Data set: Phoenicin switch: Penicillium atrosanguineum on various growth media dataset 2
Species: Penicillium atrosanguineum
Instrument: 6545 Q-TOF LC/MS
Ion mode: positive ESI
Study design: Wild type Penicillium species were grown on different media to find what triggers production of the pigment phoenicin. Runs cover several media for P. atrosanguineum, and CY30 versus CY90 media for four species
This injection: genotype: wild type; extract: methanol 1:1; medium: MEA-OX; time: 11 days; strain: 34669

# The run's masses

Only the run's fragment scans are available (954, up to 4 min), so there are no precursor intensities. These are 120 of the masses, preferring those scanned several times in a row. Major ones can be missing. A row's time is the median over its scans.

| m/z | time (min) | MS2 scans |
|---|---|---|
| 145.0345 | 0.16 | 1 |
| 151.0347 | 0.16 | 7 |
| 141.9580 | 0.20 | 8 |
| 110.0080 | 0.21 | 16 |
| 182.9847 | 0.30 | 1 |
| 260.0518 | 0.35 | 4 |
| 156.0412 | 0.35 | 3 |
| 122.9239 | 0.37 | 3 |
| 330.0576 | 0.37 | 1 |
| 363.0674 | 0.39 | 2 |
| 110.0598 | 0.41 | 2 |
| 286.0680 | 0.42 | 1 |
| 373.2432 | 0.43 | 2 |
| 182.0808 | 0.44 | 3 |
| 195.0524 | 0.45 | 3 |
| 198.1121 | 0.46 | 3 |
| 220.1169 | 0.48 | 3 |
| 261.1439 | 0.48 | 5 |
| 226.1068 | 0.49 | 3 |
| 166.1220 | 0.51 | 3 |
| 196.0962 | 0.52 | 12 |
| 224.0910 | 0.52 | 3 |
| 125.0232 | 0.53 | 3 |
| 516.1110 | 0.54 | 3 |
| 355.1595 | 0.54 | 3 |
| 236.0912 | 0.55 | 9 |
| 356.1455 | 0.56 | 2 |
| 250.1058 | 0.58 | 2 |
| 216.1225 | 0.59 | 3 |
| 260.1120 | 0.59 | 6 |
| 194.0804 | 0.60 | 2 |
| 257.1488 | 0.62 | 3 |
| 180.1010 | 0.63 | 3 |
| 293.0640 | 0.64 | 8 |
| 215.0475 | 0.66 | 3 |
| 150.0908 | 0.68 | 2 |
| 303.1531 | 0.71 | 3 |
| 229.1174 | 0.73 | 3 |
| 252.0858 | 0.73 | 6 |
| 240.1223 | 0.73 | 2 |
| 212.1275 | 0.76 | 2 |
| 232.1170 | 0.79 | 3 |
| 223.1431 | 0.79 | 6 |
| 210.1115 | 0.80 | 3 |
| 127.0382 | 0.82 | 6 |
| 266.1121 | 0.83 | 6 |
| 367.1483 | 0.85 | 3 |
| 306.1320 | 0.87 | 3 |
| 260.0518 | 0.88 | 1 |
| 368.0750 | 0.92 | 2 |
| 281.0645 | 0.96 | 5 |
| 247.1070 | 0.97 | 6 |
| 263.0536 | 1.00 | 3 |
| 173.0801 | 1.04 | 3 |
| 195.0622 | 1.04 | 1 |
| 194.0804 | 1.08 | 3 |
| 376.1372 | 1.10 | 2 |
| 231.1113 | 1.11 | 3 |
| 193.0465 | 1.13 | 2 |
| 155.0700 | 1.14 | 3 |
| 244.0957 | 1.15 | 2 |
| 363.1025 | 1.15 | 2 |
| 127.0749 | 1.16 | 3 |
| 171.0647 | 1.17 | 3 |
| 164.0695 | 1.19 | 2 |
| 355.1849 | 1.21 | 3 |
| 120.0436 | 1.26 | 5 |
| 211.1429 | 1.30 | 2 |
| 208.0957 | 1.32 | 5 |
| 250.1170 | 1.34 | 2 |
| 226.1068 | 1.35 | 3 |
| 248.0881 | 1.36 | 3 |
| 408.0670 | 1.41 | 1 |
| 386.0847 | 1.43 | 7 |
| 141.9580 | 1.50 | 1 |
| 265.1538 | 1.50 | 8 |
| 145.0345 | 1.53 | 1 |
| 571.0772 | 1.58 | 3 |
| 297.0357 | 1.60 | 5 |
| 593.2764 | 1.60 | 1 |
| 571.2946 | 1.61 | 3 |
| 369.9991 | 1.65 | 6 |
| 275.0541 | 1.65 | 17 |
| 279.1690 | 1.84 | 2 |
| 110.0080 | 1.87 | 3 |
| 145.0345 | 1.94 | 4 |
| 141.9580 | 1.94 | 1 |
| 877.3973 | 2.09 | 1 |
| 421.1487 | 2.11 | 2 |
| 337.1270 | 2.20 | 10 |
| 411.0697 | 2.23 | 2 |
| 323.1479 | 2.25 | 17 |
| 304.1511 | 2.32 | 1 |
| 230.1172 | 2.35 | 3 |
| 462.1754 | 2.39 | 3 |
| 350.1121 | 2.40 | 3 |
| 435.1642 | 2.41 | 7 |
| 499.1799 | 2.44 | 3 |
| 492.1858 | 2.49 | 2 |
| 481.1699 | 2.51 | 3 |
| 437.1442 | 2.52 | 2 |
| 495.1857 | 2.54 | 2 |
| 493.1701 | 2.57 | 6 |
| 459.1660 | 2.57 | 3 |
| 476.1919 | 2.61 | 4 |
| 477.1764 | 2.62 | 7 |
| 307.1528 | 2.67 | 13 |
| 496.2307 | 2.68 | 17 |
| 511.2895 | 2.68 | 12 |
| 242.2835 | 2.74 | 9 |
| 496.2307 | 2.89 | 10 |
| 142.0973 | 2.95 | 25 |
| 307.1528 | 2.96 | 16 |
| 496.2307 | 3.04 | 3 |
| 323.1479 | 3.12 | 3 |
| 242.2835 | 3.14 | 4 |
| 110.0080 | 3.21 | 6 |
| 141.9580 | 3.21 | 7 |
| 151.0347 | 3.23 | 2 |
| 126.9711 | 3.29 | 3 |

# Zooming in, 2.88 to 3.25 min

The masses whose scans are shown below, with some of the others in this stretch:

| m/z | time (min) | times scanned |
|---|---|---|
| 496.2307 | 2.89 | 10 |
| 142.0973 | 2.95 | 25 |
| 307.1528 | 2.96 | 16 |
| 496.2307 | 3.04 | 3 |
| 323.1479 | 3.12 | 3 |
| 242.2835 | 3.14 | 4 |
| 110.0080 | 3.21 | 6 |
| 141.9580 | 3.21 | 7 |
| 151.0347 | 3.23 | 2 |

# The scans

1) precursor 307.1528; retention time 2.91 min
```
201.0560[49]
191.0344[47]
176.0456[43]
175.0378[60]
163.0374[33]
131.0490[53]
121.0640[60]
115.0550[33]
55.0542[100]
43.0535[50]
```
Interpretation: Likely formula C17H22O5 ([M+H]+, ion C17H23O5+). Estimated probability 0.73.
Peak assignments: 43.0535: C3H7+ | 55.0542: C4H7+ | 115.0550: C9H7+ | 121.0640: C8H9O+ | 131.0490: C9H7O+ | 163.0374: C9H7O3+ | 175.0378: C10H7O3+ | 191.0344: C10H7O4+

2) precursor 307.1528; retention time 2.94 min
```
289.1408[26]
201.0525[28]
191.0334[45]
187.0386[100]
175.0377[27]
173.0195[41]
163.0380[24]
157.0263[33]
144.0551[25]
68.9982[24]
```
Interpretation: Best ion formula, uncertain: C17H23O5+. Estimated probability 0.84.
Peak assignments: 68.9982: C3HO2+ | 163.0380: C9H7O3+ | 175.0377: C10H7O3+ | 191.0334: C10H7O4+ | 289.1408: C17H21O4+ (H2O lost)

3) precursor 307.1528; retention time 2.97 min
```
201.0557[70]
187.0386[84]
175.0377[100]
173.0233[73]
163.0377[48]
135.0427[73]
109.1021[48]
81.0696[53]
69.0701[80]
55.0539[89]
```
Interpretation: Likely formula C17H22O5 ([M+H]+, ion C17H23O5+). Estimated probability 0.86.
Structure candidates for C17H22O5 [M+H]+, most likely first: CCCCCCCC1CC2=CC(=O)C(C(=O)O)=C(O)C2=CO1 (0.14) | something else (0.86)
Peak assignments: 55.0539: C4H7+ | 69.0701: C5H9+ | 81.0696: C6H9+ | 109.1021: C8H13+ | 135.0427: C8H7O2+ | 163.0377: C9H7O3+ | 175.0377: C10H7O3+

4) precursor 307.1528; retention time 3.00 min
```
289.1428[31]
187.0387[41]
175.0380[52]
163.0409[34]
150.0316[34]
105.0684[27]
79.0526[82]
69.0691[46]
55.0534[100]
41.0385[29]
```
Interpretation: Likely formula C17H22O5 ([M+H]+, ion C17H23O5+). Estimated probability 0.96.
Structure candidates for C17H22O5 [M+H]+, most likely first: CCCCCCCC1CC2=CC(=O)C(C(=O)O)=C(O)C2=CO1 (0.14) | CC(C)CCCC1=C(c2cc(O)cc(=O)o2)C(=O)CC(O)C1 (0.03) | something else (0.83)
Peak assignments: 41.0385: C3H5+ | 55.0534: C4H7+ | 69.0691: C5H9+ | 79.0526: C6H7+ | 105.0684: C8H9+ | 175.0380: C10H7O3+ | 289.1428: C17H21O4+ (H2O lost)

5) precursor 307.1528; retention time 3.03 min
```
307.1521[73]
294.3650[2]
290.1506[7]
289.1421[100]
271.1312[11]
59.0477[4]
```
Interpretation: Best ion formula, uncertain: C17H23O5+. Estimated probability 0.73.
Structure candidates for C17H22O5 [M+H]+, most likely first: 5-Oxolasiodiplodin, COc1cc(O)cc2c1C(=O)OC(C)CC(=O)CCCCC2 (0.20) | CCCCc1c(C(=O)O)c(C)c(C(=O)O)c(OC)c1C1CC1 (0.04) | something else (0.76)
Peak assignments: 59.0477: C3H7O+ | 271.1312: C17H19O3+ (2 H2O lost) | 289.1421: C17H21O4+ (H2O lost) | 307.1521: C17H23O5+ precursor

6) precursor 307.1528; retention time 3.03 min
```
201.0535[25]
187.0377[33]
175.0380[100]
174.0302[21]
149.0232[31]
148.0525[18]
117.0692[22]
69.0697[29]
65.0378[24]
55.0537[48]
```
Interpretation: Best ion formula, uncertain: C17H23O5+. Estimated probability 0.83.
Peak assignments: 55.0537: C4H7+ | 65.0378: C5H5+ | 69.0697: C5H9+ | 117.0692: C9H9+ | 149.0232: C8H5O3+ | 175.0380: C10H7O3+

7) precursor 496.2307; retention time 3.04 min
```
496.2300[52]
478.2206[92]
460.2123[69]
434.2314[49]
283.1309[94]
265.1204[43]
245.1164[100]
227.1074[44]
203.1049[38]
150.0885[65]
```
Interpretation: Likely formula C28H33NO7 ([M+H]+, ion C28H34NO7+). This scan alone may not settle the call. Estimated probability 0.81.
Peak assignments: 203.1049: C13H15O2+ | 227.1074: C15H15O2+ | 245.1164: C15H17O3+ | 265.1204: C18H17O2+ | 283.1309: C18H19O3+ | 434.2314: C27H32NO4+ (CH2O3 lost) | 460.2123: C28H30NO5+ (2 H2O lost) | 478.2206: C28H32NO6+ (H2O lost) | 496.2300: C28H34NO7+ precursor

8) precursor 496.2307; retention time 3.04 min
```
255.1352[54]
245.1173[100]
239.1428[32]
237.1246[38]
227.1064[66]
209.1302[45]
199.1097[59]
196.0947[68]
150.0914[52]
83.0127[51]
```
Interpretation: Likely formula C28H33NO7 ([M+H]+, ion C28H34NO7+). This scan alone may not settle the call. Estimated probability 0.81.
Peak assignments: 83.0127: C4H3O2+ | 150.0914: C9H12NO+ | 196.0947: C10H14NO3+ | 199.1097: C14H15O+ | 209.1302: C16H17+ | 227.1064: C15H15O2+ | 237.1246: C17H17O+ | 239.1428: C17H19O+ | 245.1173: C15H17O3+ | 255.1352: C17H19O2+

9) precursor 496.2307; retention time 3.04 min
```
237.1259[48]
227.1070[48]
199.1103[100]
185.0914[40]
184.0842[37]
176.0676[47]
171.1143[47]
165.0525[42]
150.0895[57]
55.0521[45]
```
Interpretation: Composition C28H34NO7+; not identified further. Estimated probability 0.91.
Peak assignments: 150.0895: C9H12NO+ | 165.0525: C9H9O3+ | 171.1143: C13H15+ | 199.1103: C14H15O+ | 227.1070: C15H15O2+ | 237.1259: C17H17O+

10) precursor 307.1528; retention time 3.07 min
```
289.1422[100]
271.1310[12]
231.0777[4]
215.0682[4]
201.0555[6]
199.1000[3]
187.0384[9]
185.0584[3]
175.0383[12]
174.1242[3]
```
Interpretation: Likely formula C17H22O5 ([M+H]+, ion C17H23O5+). Estimated probability 0.95.
Peak assignments: 175.0383: C10H7O3+ | 271.1310: C17H19O3+ (2 H2O lost) | 289.1422: C17H21O4+ (H2O lost)

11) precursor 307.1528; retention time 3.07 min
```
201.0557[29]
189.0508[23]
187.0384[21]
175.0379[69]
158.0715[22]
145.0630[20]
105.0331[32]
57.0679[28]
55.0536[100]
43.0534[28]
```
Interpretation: Likely formula C17H22O5 ([M+H]+, ion C17H23O5+). Estimated probability 0.97.
Structure candidates for C17H22O5 [M+H]+, most likely first: CCCCCCCC1CC2=CC(=O)C(C(=O)O)=C(O)C2=CO1 (0.31) | something else (0.69)
Peak assignments: 43.0534: C3H7+ | 55.0536: C4H7+ | 57.0679: C4H9+ | 105.0331: C7H5O+ | 145.0630: C10H9O+ | 175.0379: C10H7O3+

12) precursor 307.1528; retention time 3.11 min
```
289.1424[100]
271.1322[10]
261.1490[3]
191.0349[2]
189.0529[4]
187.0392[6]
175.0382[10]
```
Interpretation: Likely formula C17H22O5 ([M+H]+, ion C17H23O5+). Estimated probability 0.96.
Peak assignments: 175.0382: C10H7O3+ | 271.1322: C17H19O3+ (2 H2O lost) | 289.1424: C17H21O4+ (H2O lost)

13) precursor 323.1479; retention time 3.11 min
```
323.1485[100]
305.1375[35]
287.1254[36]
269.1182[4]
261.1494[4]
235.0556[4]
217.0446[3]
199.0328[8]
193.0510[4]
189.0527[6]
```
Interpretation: Best ion formula, uncertain: C17H23O6+. Estimated probability 0.74.
Peak assignments: 189.0527: C11H9O3+ | 193.0510: C10H9O4+ | 261.1494: C16H21O3+ (CH2O3 lost) | 269.1182: C17H17O3+ (3 H2O lost) | 287.1254: C17H19O4+ (2 H2O lost) | 305.1375: C17H21O5+ (H2O lost) | 323.1485: C17H23O6+ precursor

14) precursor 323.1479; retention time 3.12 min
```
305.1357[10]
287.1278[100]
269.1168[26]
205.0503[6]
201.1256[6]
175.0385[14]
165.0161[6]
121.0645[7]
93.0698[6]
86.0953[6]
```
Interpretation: Likely formula C17H22O6 ([M+H]+, ion C17H23O6+). Estimated probability 0.88.
Peak assignments: 93.0698: C7H9+ | 121.0645: C8H9O+ | 165.0161: C8H5O4+ | 175.0385: C10H7O3+ | 201.1256: C14H17O+ | 205.0503: C11H9O4+ | 269.1168: C17H17O3+ (3 H2O lost) | 287.1278: C17H19O4+ (2 H2O lost) | 305.1357: C17H21O5+ (H2O lost)

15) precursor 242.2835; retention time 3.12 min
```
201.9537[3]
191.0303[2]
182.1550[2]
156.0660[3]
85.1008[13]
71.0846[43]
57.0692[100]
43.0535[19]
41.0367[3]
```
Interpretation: Composition C16H36N+; not identified further. Estimated probability 1.00.
Peak assignments: 43.0535: C3H7+ | 57.0692: C4H9+ | 71.0846: C5H11+ | 85.1008: C6H13+

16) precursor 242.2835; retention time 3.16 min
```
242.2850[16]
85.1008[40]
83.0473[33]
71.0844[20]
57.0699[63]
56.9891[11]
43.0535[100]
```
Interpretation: Composition C16H36N+; not identified further. Estimated probability 1.00. Likely class: Organonitrogen compounds.
Peak assignments: 43.0535: C3H7+ | 57.0699: C4H9+ | 71.0844: C5H11+ | 85.1008: C6H13+ | 242.2850: C16H36N+ precursor

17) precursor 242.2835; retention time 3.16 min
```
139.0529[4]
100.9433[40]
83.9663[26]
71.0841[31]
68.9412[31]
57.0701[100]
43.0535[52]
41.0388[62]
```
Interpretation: Composition C16H36N+; not identified further. Estimated probability 1.00.
Peak assignments: 41.0388: C3H5+ | 43.0535: C3H7+ | 57.0701: C4H9+ | 71.0841: C5H11+

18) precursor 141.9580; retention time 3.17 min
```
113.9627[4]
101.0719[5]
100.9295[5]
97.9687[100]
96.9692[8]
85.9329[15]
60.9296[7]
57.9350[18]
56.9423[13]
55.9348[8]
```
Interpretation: Likely inorganic or metal-containing ion. Estimated probability 0.80.

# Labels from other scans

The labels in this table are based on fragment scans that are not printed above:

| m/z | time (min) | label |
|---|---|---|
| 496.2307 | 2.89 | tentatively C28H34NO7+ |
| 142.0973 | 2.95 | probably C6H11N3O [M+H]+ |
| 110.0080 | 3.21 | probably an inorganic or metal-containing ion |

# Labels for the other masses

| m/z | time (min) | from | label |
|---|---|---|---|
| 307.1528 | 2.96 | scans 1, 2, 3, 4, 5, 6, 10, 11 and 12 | probably C17H22O5 [M+H]+ |
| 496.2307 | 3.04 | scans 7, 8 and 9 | probably C28H33NO7 [M+H]+ |
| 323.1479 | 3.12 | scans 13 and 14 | probably C17H22O6 [M+H]+ |
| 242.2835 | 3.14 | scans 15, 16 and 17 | C16H36N+ |
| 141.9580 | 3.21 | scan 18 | probably an inorganic or metal-containing ion |
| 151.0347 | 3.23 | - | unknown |